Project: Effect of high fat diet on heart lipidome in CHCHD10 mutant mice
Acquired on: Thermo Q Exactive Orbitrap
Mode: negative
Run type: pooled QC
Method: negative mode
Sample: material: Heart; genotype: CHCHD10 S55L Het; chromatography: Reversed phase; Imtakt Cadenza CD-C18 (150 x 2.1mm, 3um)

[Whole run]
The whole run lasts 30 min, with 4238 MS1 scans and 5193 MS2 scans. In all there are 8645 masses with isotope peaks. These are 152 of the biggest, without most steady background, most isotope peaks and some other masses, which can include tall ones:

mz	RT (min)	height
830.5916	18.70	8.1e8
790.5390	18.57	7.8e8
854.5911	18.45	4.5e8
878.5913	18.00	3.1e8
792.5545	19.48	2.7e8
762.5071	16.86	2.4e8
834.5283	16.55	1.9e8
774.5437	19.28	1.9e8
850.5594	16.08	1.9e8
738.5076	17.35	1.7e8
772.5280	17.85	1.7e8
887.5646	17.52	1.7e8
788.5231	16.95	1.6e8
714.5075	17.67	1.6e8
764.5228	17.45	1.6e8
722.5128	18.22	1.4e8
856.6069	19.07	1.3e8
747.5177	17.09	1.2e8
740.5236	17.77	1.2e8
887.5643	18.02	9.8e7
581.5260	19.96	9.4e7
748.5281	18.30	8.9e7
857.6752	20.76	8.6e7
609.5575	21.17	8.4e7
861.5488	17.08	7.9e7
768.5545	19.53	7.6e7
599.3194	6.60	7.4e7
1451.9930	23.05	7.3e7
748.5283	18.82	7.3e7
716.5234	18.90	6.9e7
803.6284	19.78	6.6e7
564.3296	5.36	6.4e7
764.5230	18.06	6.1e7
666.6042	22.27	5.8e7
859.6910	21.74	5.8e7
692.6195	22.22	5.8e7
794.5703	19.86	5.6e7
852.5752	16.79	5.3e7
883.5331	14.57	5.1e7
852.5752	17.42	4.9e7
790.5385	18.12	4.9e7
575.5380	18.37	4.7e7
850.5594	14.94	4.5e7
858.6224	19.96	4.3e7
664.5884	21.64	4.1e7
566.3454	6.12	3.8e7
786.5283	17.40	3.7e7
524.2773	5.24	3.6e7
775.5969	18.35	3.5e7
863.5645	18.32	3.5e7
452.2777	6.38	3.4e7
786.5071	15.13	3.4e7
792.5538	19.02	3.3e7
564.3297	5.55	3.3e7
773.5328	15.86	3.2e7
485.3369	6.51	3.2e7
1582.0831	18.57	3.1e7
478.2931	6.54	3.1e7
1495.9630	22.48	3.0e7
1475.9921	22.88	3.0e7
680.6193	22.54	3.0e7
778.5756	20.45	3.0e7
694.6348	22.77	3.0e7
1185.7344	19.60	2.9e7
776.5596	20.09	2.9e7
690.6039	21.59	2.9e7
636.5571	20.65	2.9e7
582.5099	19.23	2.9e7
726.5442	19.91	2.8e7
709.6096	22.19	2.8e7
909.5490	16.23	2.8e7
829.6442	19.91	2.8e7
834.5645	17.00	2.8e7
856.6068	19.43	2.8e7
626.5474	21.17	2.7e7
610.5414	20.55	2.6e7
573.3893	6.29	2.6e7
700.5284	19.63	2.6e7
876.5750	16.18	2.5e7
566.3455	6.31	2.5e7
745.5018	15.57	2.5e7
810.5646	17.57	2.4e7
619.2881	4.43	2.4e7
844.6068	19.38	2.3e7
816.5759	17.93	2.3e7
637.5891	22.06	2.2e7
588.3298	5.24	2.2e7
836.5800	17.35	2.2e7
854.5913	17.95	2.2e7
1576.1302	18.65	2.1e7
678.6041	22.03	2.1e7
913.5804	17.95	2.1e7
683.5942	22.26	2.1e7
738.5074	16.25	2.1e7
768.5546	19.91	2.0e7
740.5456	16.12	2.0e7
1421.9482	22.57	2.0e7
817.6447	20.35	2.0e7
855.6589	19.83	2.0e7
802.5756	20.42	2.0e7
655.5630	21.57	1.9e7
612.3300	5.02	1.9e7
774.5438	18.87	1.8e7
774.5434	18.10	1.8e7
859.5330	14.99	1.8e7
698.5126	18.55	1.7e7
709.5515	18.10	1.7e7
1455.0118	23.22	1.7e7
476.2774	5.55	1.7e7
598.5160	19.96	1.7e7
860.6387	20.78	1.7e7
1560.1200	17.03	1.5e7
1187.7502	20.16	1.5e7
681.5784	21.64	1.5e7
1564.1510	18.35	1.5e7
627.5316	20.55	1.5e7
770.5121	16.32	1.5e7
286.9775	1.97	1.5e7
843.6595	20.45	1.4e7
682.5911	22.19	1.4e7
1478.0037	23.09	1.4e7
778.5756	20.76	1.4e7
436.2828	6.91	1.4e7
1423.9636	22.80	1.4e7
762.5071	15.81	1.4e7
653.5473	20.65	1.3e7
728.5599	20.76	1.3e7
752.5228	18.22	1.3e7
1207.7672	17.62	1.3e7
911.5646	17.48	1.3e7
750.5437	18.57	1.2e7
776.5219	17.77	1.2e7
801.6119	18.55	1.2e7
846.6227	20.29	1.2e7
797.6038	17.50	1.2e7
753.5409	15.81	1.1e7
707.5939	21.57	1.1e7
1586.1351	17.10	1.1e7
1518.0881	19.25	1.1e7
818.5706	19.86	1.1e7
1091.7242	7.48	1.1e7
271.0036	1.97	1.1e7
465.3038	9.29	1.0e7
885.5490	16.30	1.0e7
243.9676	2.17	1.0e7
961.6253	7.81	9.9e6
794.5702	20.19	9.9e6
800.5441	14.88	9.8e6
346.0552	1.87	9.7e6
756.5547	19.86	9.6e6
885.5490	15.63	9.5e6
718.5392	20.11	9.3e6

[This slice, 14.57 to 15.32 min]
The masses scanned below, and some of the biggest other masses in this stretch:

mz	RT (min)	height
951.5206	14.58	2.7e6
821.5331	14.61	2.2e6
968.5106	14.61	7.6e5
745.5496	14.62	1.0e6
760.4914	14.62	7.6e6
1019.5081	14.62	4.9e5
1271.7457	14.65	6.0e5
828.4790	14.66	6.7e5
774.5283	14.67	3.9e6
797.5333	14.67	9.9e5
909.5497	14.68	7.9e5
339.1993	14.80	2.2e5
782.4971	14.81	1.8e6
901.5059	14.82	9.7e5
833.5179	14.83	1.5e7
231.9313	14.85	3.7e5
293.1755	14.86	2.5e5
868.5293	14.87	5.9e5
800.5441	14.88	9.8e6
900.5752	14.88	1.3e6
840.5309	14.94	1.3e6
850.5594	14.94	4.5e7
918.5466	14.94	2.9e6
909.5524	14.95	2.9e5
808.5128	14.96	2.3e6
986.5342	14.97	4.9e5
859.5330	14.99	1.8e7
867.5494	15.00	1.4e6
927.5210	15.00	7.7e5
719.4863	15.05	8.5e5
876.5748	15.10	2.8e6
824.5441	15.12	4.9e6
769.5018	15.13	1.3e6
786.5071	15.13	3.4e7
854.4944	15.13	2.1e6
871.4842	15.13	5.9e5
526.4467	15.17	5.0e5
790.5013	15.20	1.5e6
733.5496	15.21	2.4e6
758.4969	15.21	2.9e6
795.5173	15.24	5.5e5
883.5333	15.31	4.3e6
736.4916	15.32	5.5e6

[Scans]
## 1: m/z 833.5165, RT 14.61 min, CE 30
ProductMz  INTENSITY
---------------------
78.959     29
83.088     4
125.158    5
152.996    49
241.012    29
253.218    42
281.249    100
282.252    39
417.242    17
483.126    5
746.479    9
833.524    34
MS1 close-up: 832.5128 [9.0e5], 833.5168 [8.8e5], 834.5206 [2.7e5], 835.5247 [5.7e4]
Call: Fragments are those of a phosphatidylinositol. Mass fits PI 16:1_18:1, C43H79O13P, as [M-H]-. Chain lengths come from the fragments; sn-positions and double-bond positions are open.
Annotated peaks:
78.959 O3P-
152.996 C3H6O5P-
241.012 C6H10O8P-
253.218 C16H29O2-
281.249 C18H33O2-
417.242 C28H33O3-
483.126 C18H28O13P-
833.524 precursor

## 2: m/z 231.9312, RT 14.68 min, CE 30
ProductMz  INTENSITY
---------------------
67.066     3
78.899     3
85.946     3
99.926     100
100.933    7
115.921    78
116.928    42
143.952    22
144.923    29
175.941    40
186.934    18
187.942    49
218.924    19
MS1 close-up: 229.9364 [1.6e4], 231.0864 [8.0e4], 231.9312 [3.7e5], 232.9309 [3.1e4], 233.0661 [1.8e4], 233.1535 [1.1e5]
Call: Reads as inorganic or metal-containing ion. Confidence 0.80.

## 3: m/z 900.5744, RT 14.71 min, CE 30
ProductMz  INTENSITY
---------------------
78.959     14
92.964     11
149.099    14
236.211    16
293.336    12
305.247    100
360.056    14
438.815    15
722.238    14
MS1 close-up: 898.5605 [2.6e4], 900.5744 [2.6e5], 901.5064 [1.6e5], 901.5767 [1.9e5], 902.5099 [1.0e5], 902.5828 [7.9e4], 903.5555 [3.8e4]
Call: Best ion formula, uncertain: C51H83NO10P-.

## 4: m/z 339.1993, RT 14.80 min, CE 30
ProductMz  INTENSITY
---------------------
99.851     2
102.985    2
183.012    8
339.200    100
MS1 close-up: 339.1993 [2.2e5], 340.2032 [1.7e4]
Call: Best ion formula, uncertain: C19H31O3S-. Confidence 0.53.
Annotated peaks:
102.985 C3H3O2S-
183.012 C8H7O3S-
339.200 precursor
Chance of each structure for C19H32O3S [M-H]-:
4-tridecan-3-ylbenzenesulfonic acid, CCCCCCCCCCC(CC)c1ccc(S(=O)(=O)O)cc1: 0.10
none of these: 0.90

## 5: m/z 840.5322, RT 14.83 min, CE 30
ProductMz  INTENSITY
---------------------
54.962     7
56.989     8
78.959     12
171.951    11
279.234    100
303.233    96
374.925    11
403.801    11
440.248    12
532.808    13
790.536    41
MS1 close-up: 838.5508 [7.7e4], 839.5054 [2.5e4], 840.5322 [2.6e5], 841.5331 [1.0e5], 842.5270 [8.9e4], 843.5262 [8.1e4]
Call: Likely the lipid PC 38:6 (C46H80NO8P, [M+Cl]-). Confidence 0.90.
Annotated peaks:
279.234 C18H31O2-
303.233 C20H31O2-

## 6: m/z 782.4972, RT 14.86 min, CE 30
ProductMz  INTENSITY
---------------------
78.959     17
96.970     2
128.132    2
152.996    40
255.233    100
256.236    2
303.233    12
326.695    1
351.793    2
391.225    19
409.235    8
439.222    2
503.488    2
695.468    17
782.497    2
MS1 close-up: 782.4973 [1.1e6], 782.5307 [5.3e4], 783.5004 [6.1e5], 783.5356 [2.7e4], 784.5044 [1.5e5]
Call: phosphatidylserine; PS 16:0_20:4; C42H74NO10P; [M-H]-.
Annotated peaks:
78.959 O3P-
152.996 C3H6O5P-
255.233 C16H31O2-
303.233 C20H31O2-
391.225 C19H36O6P-
409.235 C19H38O7P-
782.497 precursor

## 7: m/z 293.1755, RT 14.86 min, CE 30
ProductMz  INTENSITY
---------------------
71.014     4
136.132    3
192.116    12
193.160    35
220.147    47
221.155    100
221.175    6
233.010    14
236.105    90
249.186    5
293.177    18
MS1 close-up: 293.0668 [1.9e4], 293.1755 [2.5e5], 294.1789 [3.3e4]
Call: Likely CC(C)(C)C1=CC(O)(CCC(=O)O)C=C(C(C)(C)C)C1=O or a close isomer (C17H26O4, [M-H]-). Confidence 0.81.
Annotated peaks:
71.014 C3H3O2-
192.116 C12H16O2-•
193.160 C13H21O-
220.147 C14H20O2-•
221.155 C14H21O2-
236.105 C13H16O4-•
249.186 C16H25O2-
293.177 precursor
Chance of each structure for C17H26O4 [M-H]-:
CC(C)(C)C1=CC(O)(CCC(=O)O)C=C(C(C)(C)C)C1=O: 0.44
none of these: 0.56

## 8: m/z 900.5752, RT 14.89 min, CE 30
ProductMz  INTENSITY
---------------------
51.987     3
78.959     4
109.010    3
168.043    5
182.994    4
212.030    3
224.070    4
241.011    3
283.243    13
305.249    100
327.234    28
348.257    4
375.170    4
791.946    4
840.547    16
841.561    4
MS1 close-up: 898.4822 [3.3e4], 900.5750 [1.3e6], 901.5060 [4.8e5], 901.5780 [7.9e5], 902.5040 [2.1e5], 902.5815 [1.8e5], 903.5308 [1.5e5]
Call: Composition C51H83NO10P-; not identified further. Confidence 0.98.
Annotated peaks:
78.959 O3P-
168.043 C4H11NO4P-
283.243 C21H31-
305.249 C20H33O2-
327.234 C22H31O2-

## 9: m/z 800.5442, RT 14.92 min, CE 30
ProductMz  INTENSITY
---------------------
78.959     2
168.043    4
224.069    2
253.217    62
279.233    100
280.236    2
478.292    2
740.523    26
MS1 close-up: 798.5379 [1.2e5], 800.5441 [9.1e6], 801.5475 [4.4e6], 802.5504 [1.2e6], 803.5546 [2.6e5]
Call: Level 3: PC 16:1_18:2 | C42H78NO8P | [M+HCOO]-.
Annotated peaks:
168.043 C4H11NO4P-
253.217 C16H29O2-
279.233 C18H31O2-
740.523 C41H75NO8P-

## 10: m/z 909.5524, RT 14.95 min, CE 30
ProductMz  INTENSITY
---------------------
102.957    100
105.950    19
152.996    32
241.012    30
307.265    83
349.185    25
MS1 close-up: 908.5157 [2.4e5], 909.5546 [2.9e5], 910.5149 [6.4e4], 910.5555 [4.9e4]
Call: Best ion formula, uncertain: C49H82O13P-. This scan alone may not settle the call. Confidence 0.80.
Annotated peaks:
152.996 C3H6O5P-
241.012 C6H10O8P-
307.265 C20H35O2-

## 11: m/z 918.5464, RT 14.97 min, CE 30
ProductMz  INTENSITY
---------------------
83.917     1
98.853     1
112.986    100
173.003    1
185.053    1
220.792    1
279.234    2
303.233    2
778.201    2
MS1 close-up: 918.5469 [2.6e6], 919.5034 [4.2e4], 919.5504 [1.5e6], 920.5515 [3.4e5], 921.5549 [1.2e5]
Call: Appears at about the same time as scan 5, and together they fit one molecule, C46H80NO8P, as [M+Cl]- there and [M+CF3COO]- here. Without that clue: Composition C48H82NNaO12P-; not identified further. Another ion of the same compound would help confirm this. Confidence 0.97.
Annotated peaks:
112.986 C2H2NaO4-

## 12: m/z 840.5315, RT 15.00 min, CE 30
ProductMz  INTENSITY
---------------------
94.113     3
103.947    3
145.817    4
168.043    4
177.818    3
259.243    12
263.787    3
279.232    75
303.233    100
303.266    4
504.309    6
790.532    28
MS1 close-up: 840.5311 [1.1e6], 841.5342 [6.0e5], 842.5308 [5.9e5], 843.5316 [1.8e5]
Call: [M+Cl]- of PC 38:6, C46H80NO8P. Confidence 0.92.
Annotated peaks:
259.243 C19H31-
279.232 C18H31O2-
303.233 C20H31O2-

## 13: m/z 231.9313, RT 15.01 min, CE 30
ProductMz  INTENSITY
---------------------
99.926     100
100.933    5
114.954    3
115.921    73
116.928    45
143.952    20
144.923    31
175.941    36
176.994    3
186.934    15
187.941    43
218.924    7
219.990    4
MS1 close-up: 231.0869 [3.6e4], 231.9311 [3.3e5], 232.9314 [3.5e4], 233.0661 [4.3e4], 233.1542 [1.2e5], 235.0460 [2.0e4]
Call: Reads as inorganic or metal-containing ion. Confidence 0.80.

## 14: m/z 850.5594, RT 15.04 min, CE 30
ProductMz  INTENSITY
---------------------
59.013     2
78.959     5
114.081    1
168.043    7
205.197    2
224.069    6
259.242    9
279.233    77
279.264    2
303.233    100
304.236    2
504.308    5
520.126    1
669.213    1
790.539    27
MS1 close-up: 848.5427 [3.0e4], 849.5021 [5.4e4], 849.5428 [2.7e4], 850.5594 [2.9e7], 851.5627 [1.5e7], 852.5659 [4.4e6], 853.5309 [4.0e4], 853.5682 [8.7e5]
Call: This mass peaks at the same time as that of scan 5, and the two masses fit one molecule, C46H80NO8P, as [M+Cl]- there and [M+HCOO]- here. phosphatidylcholine; PC 18:2_20:4; C46H80NO8P; [M+HCOO]-. Double-bond positions are not determined.
Annotated peaks:
78.959 O3P-
168.043 C4H11NO4P-
224.069 C7H15NO5P-
259.242 C19H31-
279.233 C18H31O2-
303.233 C20H31O2-
504.308 C25H47NO7P-
790.539 C45H77NO8P-

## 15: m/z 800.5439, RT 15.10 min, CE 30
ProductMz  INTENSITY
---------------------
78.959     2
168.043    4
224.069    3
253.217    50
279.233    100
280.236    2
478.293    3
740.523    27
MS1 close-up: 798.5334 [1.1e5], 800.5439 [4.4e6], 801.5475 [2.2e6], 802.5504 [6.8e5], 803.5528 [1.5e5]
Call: Fragments are those of a phosphatidylcholine. Mass fits PC 16:1_18:2, C42H78NO8P, as [M+HCOO]-.
Annotated peaks:
253.217 C16H29O2-
279.233 C18H31O2-
740.523 C41H75NO8P-

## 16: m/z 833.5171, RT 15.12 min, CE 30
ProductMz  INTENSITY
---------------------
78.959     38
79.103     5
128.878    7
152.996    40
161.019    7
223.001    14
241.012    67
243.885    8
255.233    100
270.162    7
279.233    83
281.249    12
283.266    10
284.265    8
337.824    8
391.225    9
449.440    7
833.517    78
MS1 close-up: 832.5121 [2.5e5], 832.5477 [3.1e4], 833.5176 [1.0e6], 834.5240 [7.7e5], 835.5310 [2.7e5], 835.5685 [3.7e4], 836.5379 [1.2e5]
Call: PI 16:0_18:2, C43H79O13P, [M-H]-; phosphatidylinositol by its class-specific fragments. Chain lengths come from the fragments; sn-positions and double-bond positions are open.
Annotated peaks:
78.959 O3P-
152.996 C3H6O5P-
223.001 C6H8O7P-
241.012 C6H10O8P-
255.233 C16H31O2-
279.233 C18H31O2-
281.249 C18H33O2-
391.225 C19H36O6P-
833.517 precursor

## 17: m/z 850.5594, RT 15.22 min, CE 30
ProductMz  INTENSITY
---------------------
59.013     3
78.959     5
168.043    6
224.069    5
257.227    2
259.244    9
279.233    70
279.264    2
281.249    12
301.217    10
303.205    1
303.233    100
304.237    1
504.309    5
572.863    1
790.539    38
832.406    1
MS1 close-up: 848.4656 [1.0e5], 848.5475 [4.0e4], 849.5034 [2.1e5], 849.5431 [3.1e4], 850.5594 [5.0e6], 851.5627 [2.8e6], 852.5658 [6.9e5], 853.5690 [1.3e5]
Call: This mass peaks at the same time as that of scan 5, and together they fit one molecule, C46H80NO8P, as [M+Cl]- there and [M+HCOO]- here. Fragments are those of a phosphatidylcholine. Mass fits PC 18:2_20:4, C46H80NO8P, as [M+HCOO]-.
Annotated peaks:
78.959 O3P-
168.043 C4H11NO4P-
224.069 C7H15NO5P-
259.244 C19H31-
279.233 C18H31O2-
281.249 C18H33O2-
301.217 C20H29O2-
303.233 C20H31O2-
504.309 C25H47NO7P-
790.539 C45H77NO8P-

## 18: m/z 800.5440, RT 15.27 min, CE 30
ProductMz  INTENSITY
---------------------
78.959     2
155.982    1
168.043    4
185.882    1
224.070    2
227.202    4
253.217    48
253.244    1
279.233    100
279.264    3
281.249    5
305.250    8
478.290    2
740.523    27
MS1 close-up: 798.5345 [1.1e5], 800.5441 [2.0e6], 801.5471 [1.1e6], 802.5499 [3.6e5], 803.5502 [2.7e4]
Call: Level 3: PC 16:1_18:2 | C42H78NO8P | [M+HCOO]-.
Annotated peaks:
168.043 C4H11NO4P-
253.217 C16H29O2-
279.233 C18H31O2-
281.249 C18H33O2-
740.523 C41H75NO8P-

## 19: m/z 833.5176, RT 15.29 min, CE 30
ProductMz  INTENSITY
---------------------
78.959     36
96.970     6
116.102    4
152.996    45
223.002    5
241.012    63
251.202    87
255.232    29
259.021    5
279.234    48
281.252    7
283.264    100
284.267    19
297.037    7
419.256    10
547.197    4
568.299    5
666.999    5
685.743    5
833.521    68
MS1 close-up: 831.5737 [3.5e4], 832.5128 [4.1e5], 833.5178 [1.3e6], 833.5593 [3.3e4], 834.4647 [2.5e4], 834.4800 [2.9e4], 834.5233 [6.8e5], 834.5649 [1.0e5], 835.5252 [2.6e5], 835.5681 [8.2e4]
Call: Lipid: PI 16:2_18:0 (C43H79O13P, [M-H]-). Double-bond positions are not determined.
Annotated peaks:
78.959 O3P-
96.970 H2O4P-
152.996 C3H6O5P-
223.002 C6H8O7P-
241.012 C6H10O8P-
251.202 C16H27O2-
255.232 C16H31O2-
279.234 C18H31O2-
283.264 C18H35O2-
297.037 C9H14O9P-
419.256 C21H40O6P-
833.521 precursor

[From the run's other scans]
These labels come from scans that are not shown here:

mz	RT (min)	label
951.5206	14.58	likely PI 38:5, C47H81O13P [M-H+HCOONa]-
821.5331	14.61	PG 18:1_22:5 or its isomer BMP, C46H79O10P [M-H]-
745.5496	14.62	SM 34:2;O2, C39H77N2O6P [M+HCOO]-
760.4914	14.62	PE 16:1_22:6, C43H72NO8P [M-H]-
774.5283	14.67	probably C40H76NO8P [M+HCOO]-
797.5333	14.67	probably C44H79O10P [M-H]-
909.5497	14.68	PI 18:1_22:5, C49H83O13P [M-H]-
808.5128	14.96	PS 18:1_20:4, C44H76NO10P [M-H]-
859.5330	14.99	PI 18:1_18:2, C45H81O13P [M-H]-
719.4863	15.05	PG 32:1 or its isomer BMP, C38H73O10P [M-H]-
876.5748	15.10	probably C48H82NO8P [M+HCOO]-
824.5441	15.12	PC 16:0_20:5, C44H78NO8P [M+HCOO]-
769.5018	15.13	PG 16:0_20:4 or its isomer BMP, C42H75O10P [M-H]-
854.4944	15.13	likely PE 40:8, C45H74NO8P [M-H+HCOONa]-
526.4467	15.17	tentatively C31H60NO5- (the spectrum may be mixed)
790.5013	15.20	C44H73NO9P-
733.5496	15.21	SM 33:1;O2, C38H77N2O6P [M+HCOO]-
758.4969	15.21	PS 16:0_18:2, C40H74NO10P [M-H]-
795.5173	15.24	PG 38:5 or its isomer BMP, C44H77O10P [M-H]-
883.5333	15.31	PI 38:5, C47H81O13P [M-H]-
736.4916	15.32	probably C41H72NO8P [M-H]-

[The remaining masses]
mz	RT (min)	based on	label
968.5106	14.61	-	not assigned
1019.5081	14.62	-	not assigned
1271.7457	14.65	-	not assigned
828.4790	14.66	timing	probably [M-H+HCOONa]- of the molecule that gives 760.4914 (PE 16:1_22:6)
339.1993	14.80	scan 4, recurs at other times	tentatively C19H31O3S- (perhaps background, or a peak's tail)
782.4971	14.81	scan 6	PS 16:0_20:4, C42H74NO10P [M-H]-
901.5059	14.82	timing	probably [M-H+HCOONa]- of the molecule that gives 833.5179 (PI 16:1_18:1)
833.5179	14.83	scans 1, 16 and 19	PI 16:1_18:1, C43H79O13P [M-H]-
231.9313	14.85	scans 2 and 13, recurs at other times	probably an inorganic or metal-containing ion (perhaps background, or a peak's tail)
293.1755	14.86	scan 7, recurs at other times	likely CC(C)(C)C1=CC(O)(CCC(=O)O)C=C(C(C)(C)C)C1=O or an isomer, C17H26O4 [M-H]-, usually a lab contaminant (perhaps background, or a peak's tail)
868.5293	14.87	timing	probably [M+HCOO+HCOONa]- of the molecule that gives 800.5441 (PC 16:1_18:2)
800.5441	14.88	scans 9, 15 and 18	PC 16:1_18:2, C42H78NO8P [M+HCOO]-
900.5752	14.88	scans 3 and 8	tentatively C51H83NO10P-
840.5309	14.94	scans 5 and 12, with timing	probably [M+Cl]- of the molecule that gives 850.5594 (PC 18:2_20:4)
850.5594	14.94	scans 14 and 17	PC 18:2_20:4, C46H80NO8P [M+HCOO]-
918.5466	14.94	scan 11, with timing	probably [M+HCOO+HCOONa]- of the molecule that gives 850.5594 (PC 18:2_20:4)
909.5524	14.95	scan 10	tentatively C49H82O13P-
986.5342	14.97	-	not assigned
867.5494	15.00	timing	probably [M+NO3]- of the molecule that gives 850.5594 (PC 18:2_20:4)
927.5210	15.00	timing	probably [M-H+HCOONa]- of the molecule that gives 859.5330 (PI 18:1_18:2)
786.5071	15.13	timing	probably [M-H]- of the molecule that gives 854.4944 (likely PE 40:8)
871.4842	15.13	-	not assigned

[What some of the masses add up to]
- At 14.62 min, 2 masses probably come from one molecule, PE 16:1_22:6 (C43H72NO8P): 760.4914 [M-H]- and 828.4790 [M-H+HCOONa]-.
- At 14.83 min, 2 masses probably come from one molecule, PI 16:1_18:1 (C43H79O13P): 833.5179 [M-H]- and 901.5059 [M-H+HCOONa]-.
- At 14.88 min, 2 masses probably come from one molecule, PC 16:1_18:2 (C42H78NO8P): 800.5441 [M+HCOO]- and 868.5293 [M+HCOO+HCOONa]-.
- At 14.94 min, 4 masses probably come from one molecule, PC 18:2_20:4 (C46H80NO8P): 850.5594 [M+HCOO]-, 840.5309 [M+Cl]-, 867.5494 [M+NO3]- and 918.5466 [M+HCOO+HCOONa]-.
- At 14.99 min, 2 masses probably come from one molecule, PI 18:1_18:2 (C45H81O13P): 859.5330 [M-H]- and 927.5210 [M-H+HCOONa]-.
- At 15.13 min, 2 masses probably come from one molecule, likely PE 40:8 (C45H74NO8P): 854.4944 [M-H+HCOONa]- and 786.5071 [M-H]-.